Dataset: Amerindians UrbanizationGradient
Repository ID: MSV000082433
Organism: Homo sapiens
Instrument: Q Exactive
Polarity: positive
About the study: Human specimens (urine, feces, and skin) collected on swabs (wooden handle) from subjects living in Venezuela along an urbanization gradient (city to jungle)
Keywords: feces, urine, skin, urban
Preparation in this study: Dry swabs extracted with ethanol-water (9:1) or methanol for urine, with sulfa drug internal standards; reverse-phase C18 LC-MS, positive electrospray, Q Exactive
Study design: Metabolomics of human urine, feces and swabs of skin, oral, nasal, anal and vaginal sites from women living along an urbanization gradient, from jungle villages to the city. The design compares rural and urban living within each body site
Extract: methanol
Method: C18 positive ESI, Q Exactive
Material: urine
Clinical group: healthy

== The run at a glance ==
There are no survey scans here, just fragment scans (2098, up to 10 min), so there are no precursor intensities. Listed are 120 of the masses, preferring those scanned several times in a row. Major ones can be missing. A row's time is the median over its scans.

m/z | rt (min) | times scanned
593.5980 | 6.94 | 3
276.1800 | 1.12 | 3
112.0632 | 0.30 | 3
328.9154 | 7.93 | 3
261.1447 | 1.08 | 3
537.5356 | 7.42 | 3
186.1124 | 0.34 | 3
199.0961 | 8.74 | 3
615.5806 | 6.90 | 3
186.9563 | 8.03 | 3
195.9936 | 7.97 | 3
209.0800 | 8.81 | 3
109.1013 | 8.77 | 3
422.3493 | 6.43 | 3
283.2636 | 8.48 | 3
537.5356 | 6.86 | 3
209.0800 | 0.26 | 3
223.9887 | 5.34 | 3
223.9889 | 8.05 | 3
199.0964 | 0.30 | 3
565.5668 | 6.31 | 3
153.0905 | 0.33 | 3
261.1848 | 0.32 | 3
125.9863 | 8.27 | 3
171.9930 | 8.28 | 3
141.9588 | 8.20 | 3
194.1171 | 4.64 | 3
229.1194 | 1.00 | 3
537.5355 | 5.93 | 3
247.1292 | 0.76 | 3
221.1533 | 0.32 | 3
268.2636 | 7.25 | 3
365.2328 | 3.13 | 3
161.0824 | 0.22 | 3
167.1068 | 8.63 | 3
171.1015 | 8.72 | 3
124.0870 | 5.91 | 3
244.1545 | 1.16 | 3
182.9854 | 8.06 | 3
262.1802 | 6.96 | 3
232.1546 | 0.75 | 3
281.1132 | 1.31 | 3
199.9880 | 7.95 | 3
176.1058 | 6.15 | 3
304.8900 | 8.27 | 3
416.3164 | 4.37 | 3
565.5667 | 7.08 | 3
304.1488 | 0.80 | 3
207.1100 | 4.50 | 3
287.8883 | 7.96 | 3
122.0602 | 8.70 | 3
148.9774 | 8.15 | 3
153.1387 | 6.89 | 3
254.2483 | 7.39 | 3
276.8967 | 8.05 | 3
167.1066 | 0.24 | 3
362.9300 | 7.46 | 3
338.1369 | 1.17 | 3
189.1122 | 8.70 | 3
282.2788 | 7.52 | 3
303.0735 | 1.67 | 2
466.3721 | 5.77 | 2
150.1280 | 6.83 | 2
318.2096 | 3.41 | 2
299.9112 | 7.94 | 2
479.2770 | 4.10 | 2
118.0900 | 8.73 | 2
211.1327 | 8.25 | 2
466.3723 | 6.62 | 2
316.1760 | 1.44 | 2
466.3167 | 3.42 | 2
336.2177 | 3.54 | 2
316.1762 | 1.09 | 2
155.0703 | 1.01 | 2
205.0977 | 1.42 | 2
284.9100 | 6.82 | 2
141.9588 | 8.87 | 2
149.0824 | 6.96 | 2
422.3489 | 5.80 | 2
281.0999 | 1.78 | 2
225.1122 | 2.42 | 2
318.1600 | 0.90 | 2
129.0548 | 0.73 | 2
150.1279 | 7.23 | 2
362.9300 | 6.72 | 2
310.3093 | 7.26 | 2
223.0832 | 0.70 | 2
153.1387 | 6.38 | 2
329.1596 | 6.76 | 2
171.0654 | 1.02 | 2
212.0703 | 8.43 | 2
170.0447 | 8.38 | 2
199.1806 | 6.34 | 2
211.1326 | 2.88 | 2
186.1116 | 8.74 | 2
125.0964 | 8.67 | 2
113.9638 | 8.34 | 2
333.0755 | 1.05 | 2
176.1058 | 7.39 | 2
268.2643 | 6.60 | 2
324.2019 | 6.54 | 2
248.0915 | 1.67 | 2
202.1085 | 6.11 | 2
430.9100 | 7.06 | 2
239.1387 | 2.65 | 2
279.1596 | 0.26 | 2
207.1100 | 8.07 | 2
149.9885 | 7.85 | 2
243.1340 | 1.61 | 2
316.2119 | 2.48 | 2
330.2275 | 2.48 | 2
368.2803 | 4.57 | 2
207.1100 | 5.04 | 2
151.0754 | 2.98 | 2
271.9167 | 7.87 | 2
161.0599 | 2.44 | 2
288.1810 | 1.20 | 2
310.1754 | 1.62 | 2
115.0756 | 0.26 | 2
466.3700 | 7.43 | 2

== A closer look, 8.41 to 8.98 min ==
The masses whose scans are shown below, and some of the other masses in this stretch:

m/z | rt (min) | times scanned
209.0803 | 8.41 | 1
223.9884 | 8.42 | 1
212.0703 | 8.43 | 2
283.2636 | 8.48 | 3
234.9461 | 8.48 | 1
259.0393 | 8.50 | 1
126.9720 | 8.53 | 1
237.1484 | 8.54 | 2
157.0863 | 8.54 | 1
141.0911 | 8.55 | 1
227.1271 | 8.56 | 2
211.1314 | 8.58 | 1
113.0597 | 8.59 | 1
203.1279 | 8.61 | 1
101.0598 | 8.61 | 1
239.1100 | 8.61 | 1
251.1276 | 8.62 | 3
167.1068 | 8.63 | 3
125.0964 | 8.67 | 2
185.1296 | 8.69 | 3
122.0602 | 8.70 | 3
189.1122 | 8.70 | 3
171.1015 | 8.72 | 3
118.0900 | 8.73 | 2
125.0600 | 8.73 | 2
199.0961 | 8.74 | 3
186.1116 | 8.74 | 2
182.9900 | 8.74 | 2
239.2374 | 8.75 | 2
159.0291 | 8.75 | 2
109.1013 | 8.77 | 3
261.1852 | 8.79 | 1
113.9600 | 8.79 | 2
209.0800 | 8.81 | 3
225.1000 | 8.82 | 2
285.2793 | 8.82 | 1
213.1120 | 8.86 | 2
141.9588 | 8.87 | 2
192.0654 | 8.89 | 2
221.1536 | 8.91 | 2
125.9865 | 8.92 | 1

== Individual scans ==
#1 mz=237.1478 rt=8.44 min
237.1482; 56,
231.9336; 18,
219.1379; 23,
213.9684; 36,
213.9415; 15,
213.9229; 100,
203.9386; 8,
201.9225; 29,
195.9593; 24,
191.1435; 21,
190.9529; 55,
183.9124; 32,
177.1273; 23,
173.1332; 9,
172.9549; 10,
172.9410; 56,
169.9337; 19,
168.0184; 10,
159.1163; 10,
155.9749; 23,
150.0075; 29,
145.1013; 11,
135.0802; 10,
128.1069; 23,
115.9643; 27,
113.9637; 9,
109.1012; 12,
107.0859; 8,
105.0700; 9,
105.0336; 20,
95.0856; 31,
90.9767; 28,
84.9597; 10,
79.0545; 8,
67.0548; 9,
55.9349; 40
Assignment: The ion is C14H21O3+. This scan alone may not settle the call. Some main peaks are unassigned, so the spectrum may be mixed.

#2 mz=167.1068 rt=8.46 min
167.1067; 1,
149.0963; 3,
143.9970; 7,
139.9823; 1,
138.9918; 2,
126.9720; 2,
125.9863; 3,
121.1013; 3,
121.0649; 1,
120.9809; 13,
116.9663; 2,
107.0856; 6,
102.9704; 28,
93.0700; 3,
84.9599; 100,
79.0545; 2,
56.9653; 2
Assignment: Best ion formula, uncertain: C10H15O2+. Some main peaks are unassigned, so the spectrum may be mixed.

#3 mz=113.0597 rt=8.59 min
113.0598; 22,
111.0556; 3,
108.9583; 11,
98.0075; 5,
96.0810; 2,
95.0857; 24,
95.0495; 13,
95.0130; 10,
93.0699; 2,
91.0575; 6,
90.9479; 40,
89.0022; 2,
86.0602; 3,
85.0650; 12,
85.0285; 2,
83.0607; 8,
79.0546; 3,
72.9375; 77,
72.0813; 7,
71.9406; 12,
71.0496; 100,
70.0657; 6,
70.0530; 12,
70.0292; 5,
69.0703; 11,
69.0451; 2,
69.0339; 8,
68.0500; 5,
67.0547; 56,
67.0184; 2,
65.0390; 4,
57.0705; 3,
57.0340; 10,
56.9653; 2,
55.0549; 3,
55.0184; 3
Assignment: Ion C6H9O2+, likely [M+H]+ of C6H8O2; structure open. (p = 0.86).
Fragment ions:
- 57.0340 C3H5O+ (C3H4O lost)
- 65.0390 C5H5+ (CH4O2 lost)
- 67.0547 C5H7+ (CH2O2 lost)
- 69.0339 C4H5O+ (C2H4O lost)
- 69.0703 C5H9+ (CO2 lost)
- 71.0496 C4H7O+ (C2H2O lost)
- 85.0650 C5H9O+ (CO lost)
- 95.0495 C6H7O+ (H2O lost)
- 113.0598 C6H9O2+ precursor

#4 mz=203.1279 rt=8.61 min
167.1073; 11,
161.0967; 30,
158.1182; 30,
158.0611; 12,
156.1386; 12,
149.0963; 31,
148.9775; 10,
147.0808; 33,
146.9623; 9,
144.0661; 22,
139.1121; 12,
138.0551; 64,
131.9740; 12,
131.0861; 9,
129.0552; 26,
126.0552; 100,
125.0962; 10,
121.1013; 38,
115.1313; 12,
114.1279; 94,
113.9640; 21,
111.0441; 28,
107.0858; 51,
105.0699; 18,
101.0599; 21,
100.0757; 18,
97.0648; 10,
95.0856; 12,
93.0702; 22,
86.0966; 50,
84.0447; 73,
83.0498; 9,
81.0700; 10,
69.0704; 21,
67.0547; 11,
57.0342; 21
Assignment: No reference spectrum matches. Formula: undetermined. Precursor loses 2 H2O to 167.1073, 3 H2O to 149.0963, CH2O2 + H2O to 139.1121. Low-mass fragments fit 158.1182 C8H16NO2+, 144.0661 C6H10NO3+, 139.1121 C9H15O+, 129.0552 C6H9O3+, 101.0599 C5H9O2+, 95.0856 C7H11+, 86.0966 C5H12N+, 83.0498 C5H7O+, 81.0700 C6H9+, 69.0704 C5H9+, 67.0547 C5H7+, 57.0342 C3H5O+. Commonly read as 86.0966 (leucine or isoleucine immonium), though other structures fit.

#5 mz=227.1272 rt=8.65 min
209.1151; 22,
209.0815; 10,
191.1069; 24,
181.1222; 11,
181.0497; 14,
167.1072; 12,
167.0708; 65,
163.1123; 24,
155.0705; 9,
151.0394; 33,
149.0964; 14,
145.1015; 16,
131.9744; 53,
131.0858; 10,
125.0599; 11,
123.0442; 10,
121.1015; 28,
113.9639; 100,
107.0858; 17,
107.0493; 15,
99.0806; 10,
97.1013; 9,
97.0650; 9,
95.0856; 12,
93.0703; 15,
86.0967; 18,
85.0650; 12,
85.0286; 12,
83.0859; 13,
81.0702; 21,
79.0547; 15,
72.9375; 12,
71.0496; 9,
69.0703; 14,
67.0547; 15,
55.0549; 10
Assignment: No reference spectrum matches. Formula: undetermined. Precursor loses 2 H2O to 191.1069, CH2O2 + H2O to 163.1123, C5H8O4 to 95.0856, C6H10O4 to 81.0702. Low-mass fragments fit 163.1123 C11H15O+, 155.0705 C8H11O3+, 149.0964 C10H13O+, 125.0599 C7H9O2+, 121.1015 C9H13+, 107.0858 C8H11+, 107.0493 C7H7O+, 99.0806 C6H11O+, 97.1013 C7H13+, 97.0650 C6H9O+, 95.0856 C7H11+, 93.0703 C7H9+, 86.0967 C5H12N+, 85.0650 C5H9O+, 85.0286 C4H5O2+, 83.0859 C6H11+, 81.0702 C6H9+, 79.0547 C6H7+, 71.0496 C4H7O+, 69.0703 C5H9+, 67.0547 C5H7+, 55.0549 C4H7+. Commonly read as 86.0967 (leucine or isoleucine immonium), though other structures fit.

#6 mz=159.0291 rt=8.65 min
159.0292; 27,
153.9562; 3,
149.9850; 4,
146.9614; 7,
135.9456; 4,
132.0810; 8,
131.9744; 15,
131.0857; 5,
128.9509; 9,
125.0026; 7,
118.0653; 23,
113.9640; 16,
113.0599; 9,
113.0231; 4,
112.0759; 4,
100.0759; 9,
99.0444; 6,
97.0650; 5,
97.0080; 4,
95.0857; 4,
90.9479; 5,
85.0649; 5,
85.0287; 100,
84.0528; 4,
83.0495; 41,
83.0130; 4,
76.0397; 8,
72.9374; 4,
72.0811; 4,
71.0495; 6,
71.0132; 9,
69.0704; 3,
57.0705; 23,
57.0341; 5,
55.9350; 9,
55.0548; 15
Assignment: Best ion formula, uncertain: C6H7O5+. This spectrum alone may not be enough to confirm it. (p = 0.83).
Fragment ions:
- 57.0341 C3H5O+
- 71.0132 C3H3O2+ (C3H4O3 lost)
- 71.0495 C4H7O+ (C2O4 lost)
- 85.0287 C4H5O2+ (C2H2O3 lost)
- 113.0231 C5H5O3+ (CH2O2 lost)
- 159.0292 C6H7O5+ precursor

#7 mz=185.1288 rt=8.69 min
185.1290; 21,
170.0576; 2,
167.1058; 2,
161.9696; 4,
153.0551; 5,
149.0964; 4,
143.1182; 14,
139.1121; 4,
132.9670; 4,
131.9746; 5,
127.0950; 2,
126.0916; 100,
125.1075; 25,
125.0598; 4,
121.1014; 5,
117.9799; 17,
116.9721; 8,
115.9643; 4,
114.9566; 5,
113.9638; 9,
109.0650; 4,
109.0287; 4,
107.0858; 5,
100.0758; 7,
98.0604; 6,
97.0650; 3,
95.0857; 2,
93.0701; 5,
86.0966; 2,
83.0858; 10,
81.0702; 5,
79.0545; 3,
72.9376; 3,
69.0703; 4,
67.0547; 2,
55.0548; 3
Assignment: Ion C9H17N2O2+, likely [M+H]+ of C9H16N2O2; structure open. (p = 0.81).
Structure candidates for C9H16N2O2 [M+H]+, most likely first:
- N-[3-(2-oxopyrrolidin-1-yl)propyl]acetamide, CC(=O)NCCCN1CCCC1=O: 0.24
- something else: 0.76
Fragment ions:
- 69.0703 C5H9+
- 81.0702 C6H9+
- 83.0858 C6H11+
- 93.0701 C7H9+ (C2H8N2O2 lost)
- 98.0604 C5H8NO+ (C4H9NO lost)
- 100.0758 C5H10NO+ (C4H7NO lost)
- 107.0858 C8H11+ (CH6N2O2 lost)
- 109.0650 C7H9O+ (C2H8N2O lost)
- 125.1075 C7H13N2+ (C2H4O2 lost)
- 126.0916 C7H12NO+ (C2H5NO lost)
- 143.1182 C7H15N2O+ (C2H2O lost)
- 185.1290 C9H17N2O2+ precursor

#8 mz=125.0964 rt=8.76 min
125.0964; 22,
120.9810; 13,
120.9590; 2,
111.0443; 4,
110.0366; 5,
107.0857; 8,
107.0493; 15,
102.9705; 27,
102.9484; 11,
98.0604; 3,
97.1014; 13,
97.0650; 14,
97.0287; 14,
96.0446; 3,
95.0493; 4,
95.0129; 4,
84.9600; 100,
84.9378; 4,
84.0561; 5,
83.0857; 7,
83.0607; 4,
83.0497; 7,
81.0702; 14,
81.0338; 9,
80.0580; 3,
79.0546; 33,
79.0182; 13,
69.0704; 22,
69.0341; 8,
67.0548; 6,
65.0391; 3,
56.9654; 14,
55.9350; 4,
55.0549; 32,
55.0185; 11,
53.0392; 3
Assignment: The ion is C8H13O+.

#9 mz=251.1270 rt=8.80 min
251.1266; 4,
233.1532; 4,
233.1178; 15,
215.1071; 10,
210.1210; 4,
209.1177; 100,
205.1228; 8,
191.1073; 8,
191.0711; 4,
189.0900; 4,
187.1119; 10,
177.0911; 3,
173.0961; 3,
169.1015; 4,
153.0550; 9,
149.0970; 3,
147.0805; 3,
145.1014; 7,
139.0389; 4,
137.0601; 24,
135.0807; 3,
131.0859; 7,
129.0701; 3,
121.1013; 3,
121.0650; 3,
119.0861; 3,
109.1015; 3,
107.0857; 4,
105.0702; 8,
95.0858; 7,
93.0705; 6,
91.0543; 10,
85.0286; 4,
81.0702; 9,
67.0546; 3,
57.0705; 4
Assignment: Probably not a sample metabolite as such: magnesium adduct ion, MgC14H17N3+. (p = 0.52)

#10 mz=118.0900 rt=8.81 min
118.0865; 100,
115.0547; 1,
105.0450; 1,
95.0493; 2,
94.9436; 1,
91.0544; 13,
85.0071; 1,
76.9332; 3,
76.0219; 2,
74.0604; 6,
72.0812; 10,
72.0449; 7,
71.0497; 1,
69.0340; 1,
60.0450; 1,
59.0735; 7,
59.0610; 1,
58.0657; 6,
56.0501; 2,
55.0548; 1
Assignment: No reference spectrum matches. Formula: undetermined.

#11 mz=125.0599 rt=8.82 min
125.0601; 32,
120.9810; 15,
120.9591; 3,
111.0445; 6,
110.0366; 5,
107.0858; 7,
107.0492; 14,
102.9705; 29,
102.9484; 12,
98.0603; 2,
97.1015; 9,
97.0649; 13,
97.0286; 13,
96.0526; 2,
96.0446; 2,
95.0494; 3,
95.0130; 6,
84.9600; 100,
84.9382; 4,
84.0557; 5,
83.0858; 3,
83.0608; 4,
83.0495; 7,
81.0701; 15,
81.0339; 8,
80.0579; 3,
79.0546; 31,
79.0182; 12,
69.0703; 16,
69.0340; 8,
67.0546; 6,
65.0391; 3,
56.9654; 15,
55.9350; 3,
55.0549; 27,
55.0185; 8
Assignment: Ion C7H9O2+, likely [M+H]+ of C7H8O2; structure open.

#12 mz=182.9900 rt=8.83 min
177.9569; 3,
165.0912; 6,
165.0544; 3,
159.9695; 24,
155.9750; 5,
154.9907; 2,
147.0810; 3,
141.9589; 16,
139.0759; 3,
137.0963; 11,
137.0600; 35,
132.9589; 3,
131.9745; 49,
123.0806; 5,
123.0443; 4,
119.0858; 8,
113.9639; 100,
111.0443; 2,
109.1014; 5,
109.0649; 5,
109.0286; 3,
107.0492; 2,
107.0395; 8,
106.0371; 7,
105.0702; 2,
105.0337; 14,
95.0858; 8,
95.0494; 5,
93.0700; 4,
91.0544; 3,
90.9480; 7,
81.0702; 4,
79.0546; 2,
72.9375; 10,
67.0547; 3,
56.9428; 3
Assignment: Likely inorganic or metal-containing ion. This scan alone may not settle the call. (p = 0.78)

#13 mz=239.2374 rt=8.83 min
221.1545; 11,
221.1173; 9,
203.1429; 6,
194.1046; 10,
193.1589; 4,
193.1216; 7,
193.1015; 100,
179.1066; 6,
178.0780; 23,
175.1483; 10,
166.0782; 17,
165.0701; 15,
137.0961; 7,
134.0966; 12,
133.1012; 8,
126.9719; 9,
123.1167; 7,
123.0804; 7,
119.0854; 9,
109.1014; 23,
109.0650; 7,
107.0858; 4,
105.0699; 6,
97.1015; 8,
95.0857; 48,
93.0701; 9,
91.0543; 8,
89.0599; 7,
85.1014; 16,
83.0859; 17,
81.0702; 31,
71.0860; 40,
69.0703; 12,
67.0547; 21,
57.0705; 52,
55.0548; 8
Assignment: The ion is C16H31O+. (p = 0.98).
Fragment ions:
- 55.0548 C4H7+
- 57.0705 C4H9+
- 67.0547 C5H7+
- 69.0703 C5H9+
- 71.0860 C5H11+
- 81.0702 C6H9+
- 83.0859 C6H11+
- 85.1014 C6H13+
- 93.0701 C7H9+
- 95.0857 C7H11+
- 97.1015 C7H13+
- 109.1014 C8H13+
- 123.1167 C9H15+

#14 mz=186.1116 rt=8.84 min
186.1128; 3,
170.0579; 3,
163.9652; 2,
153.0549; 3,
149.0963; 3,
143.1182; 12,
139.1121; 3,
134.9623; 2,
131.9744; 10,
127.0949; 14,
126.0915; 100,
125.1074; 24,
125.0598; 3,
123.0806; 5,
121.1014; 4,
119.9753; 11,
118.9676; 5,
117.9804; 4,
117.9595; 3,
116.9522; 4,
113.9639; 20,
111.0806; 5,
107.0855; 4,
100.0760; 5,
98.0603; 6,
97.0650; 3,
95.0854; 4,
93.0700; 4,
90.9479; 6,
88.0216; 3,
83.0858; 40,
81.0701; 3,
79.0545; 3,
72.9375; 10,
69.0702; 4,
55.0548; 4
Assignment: Ion C9H16NO3+, likely [M+H]+ of C9H15NO3; structure open. (p = 0.88).
Fragment ions:
- 69.0702 C5H9+
- 83.0858 C6H11+
- 93.0700 C7H9+ (C2H7NO3 lost)
- 95.0854 C7H11+ (C2H5NO3 lost)
- 98.0603 C5H8NO+ (C4H8O2 lost)
- 100.0760 C5H10NO+ (C4H6O2 lost)
- 107.0855 C8H11+ (CH5NO3 lost)
- 111.0806 C7H11O+ (C2H5NO2 lost)
- 123.0806 C8H11O+ (CH5NO2 lost)
- 126.0915 C7H12NO+ (C2H4O2 lost)
- 186.1128 C9H16NO3+ precursor

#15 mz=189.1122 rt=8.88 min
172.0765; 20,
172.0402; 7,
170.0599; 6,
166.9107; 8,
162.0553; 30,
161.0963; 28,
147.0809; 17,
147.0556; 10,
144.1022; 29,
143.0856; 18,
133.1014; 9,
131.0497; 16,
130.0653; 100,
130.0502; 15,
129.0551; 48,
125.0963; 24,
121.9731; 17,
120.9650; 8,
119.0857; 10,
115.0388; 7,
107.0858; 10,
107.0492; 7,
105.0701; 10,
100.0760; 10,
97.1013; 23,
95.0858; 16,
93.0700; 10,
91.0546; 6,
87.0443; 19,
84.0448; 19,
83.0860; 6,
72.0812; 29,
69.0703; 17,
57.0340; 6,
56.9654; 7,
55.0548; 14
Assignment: Ion C9H17O4+, likely [M+H]+ of C9H16O4; structure open. Some main peaks are unassigned, so the spectrum may be mixed.

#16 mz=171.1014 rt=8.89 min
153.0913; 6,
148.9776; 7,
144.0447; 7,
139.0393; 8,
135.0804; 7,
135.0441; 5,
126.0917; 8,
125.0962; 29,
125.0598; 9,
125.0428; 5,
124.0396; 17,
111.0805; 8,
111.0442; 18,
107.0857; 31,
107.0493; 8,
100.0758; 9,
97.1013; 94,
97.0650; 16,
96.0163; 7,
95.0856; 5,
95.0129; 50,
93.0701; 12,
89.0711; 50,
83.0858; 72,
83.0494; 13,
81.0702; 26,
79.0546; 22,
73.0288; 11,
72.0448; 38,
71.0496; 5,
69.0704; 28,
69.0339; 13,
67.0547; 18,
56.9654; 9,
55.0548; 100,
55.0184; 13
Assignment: Elutes with scan 15, and the two masses fit one molecule, C9H16O4, as [M+H]+ there and [M+H-H2O]+ here. So this ion is probably C9H15O3+.
Structure candidates, most likely first:
- Azelaic acid, O=C(O)CCCCCCCC(=O)O as [M+H-H2O]+: 0.23
- 3-pentan-3-yloxolane-2,5-dione, CCC(CC)C1CC(=O)OC1=O as [M+H]+: 0.04
- something else: 0.73
Fragment ions:
- 55.0184 C3H3O+
- 55.0548 C4H7+
- 67.0547 C5H7+
- 69.0339 C4H5O+
- 69.0704 C5H9+
- 71.0496 C4H7O+
- 73.0288 C3H5O2+ (C6H10O lost)
- 79.0546 C6H7+ (C3H8O3 lost)
- 81.0702 C6H9+ (C3H6O3 lost)
- 83.0494 C5H7O+ (C4H8O2 lost)
- 83.0858 C6H11+ (C3H4O3 lost)
- 93.0701 C7H9+ (C2H6O3 lost)
- 95.0856 C7H11+ (C2H4O3 lost)
- 97.0650 C6H9O+ (C3H6O2 lost)
- 97.1013 C7H13+ (C2H2O3 lost)
- 107.0493 C7H7O+
- 107.0857 C8H11+ (CH2O2 + H2O lost)
- 111.0442 C6H7O2+ (C3H8O lost)
- 111.0805 C7H11O+ (C2H4O2 lost)
- 125.0598 C7H9O2+ (C2H6O lost)
- 125.0962 C8H13O+ (CH2O2 lost)
- 135.0804 C9H11O+ (2 H2O lost)
- 153.0913 C9H13O2+ (H2O lost)

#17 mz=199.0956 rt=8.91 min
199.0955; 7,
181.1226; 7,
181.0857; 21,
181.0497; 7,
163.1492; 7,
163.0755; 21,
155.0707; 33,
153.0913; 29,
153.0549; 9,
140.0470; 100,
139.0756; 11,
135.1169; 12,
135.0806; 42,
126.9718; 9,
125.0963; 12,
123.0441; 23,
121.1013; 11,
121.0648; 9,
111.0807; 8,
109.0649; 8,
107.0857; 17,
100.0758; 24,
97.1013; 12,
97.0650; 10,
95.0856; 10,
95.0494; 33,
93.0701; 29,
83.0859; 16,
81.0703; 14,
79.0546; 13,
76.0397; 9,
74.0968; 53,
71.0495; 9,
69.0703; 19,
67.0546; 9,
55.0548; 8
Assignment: Ion C10H15O4+, likely [M+H]+ of C10H14O4; structure open. (p = 0.80).
Fragment ions:
- 55.0548 C4H7+
- 67.0546 C5H7+
- 69.0703 C5H9+
- 71.0495 C4H7O+
- 79.0546 C6H7+
- 81.0703 C6H9+
- 83.0859 C6H11+
- 93.0701 C7H9+
- 95.0494 C6H7O+
- 95.0856 C7H11+
- 97.0650 C6H9O+
- 97.1013 C7H13+
- 107.0857 C8H11+ (C2H4O4 lost)
- 109.0649 C7H9O+ (C3H6O3 lost)
- 111.0807 C7H11O+ (C3H4O3 lost)
- 121.0648 C8H9O+ (C2H6O3 lost)
- 121.1013 C9H13+ (CH2O4 lost)
- 123.0441 C7H7O2+ (C3H8O2 lost)
- 125.0963 C8H13O+ (C2H2O3 lost)
- 135.0806 C9H11O+ (CH2O2 + H2O lost)
- 139.0756 C8H11O2+ (C2H4O2 lost)
- 140.0470 C7H8O3+•
- 153.0549 C8H9O3+ (C2H6O lost)
- 153.0913 C9H13O2+ (CH2O2 lost)
- 155.0707 C8H11O3+ (C2H4O lost)
- 163.0755 C10H11O2+ (2 H2O lost)
- 181.0857 C10H13O3+ (H2O lost)
- 199.0955 C10H15O4+ precursor

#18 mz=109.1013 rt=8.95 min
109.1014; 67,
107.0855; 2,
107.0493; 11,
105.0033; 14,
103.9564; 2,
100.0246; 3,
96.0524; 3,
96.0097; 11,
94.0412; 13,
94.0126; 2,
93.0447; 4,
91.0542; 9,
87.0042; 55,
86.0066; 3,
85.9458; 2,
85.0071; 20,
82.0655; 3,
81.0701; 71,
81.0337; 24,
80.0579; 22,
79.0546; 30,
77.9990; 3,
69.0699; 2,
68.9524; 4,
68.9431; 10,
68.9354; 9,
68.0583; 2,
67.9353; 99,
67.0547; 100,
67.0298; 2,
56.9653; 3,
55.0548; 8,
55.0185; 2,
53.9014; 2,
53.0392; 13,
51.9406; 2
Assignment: The ion is C8H13+.

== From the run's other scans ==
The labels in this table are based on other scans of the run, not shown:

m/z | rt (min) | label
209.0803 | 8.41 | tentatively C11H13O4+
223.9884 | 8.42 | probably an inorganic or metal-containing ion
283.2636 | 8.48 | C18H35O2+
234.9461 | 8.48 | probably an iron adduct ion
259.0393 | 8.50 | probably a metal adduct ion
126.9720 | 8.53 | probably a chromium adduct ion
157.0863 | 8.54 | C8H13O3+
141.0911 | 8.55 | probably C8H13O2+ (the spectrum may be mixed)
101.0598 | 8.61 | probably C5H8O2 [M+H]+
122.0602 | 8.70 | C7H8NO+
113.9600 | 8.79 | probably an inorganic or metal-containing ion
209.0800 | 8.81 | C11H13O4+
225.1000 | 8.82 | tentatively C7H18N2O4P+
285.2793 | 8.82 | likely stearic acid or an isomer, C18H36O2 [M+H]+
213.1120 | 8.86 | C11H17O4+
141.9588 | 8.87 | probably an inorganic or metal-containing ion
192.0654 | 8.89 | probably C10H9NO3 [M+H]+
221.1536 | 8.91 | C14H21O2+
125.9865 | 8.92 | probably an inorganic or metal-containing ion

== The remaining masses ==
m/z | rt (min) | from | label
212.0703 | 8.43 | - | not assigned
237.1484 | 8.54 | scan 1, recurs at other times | probably C14H21O3+ (the spectrum may be mixed) (perhaps background, or a peak's tail)
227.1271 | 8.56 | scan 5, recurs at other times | not assigned (perhaps background, or a peak's tail)
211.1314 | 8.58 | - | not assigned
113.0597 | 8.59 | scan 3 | probably C6H8O2 [M+H]+
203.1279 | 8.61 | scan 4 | not assigned
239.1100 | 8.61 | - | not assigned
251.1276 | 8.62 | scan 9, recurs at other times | probably a magnesium adduct ion (perhaps background, or a peak's tail)
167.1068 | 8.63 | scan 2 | tentatively C10H15O2+ (the spectrum may be mixed)
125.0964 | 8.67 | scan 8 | probably C8H13O+
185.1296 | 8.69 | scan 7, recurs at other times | probably C9H16N2O2 [M+H]+ (perhaps background, or a peak's tail)
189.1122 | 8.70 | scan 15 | probably C9H16O4 [M+H]+ (the spectrum may be mixed)
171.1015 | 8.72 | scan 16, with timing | probably [M+H-H2O]+ of the molecule that gives 189.1122 (C9H16O4)
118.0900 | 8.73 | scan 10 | not assigned
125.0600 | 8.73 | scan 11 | probably C7H8O2 [M+H]+
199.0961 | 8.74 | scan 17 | probably C10H14O4 [M+H]+
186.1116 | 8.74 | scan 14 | probably C9H15NO3 [M+H]+
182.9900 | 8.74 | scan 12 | probably an inorganic or metal-containing ion
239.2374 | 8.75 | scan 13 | C16H31O+
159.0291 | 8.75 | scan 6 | tentatively C6H7O5+
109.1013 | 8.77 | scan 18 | probably C8H13+
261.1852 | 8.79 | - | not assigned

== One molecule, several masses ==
- At 8.70 min, 2 masses probably come from one molecule, C9H16O4: 189.1122 [M+H]+ and 171.1015 [M+H-H2O]+.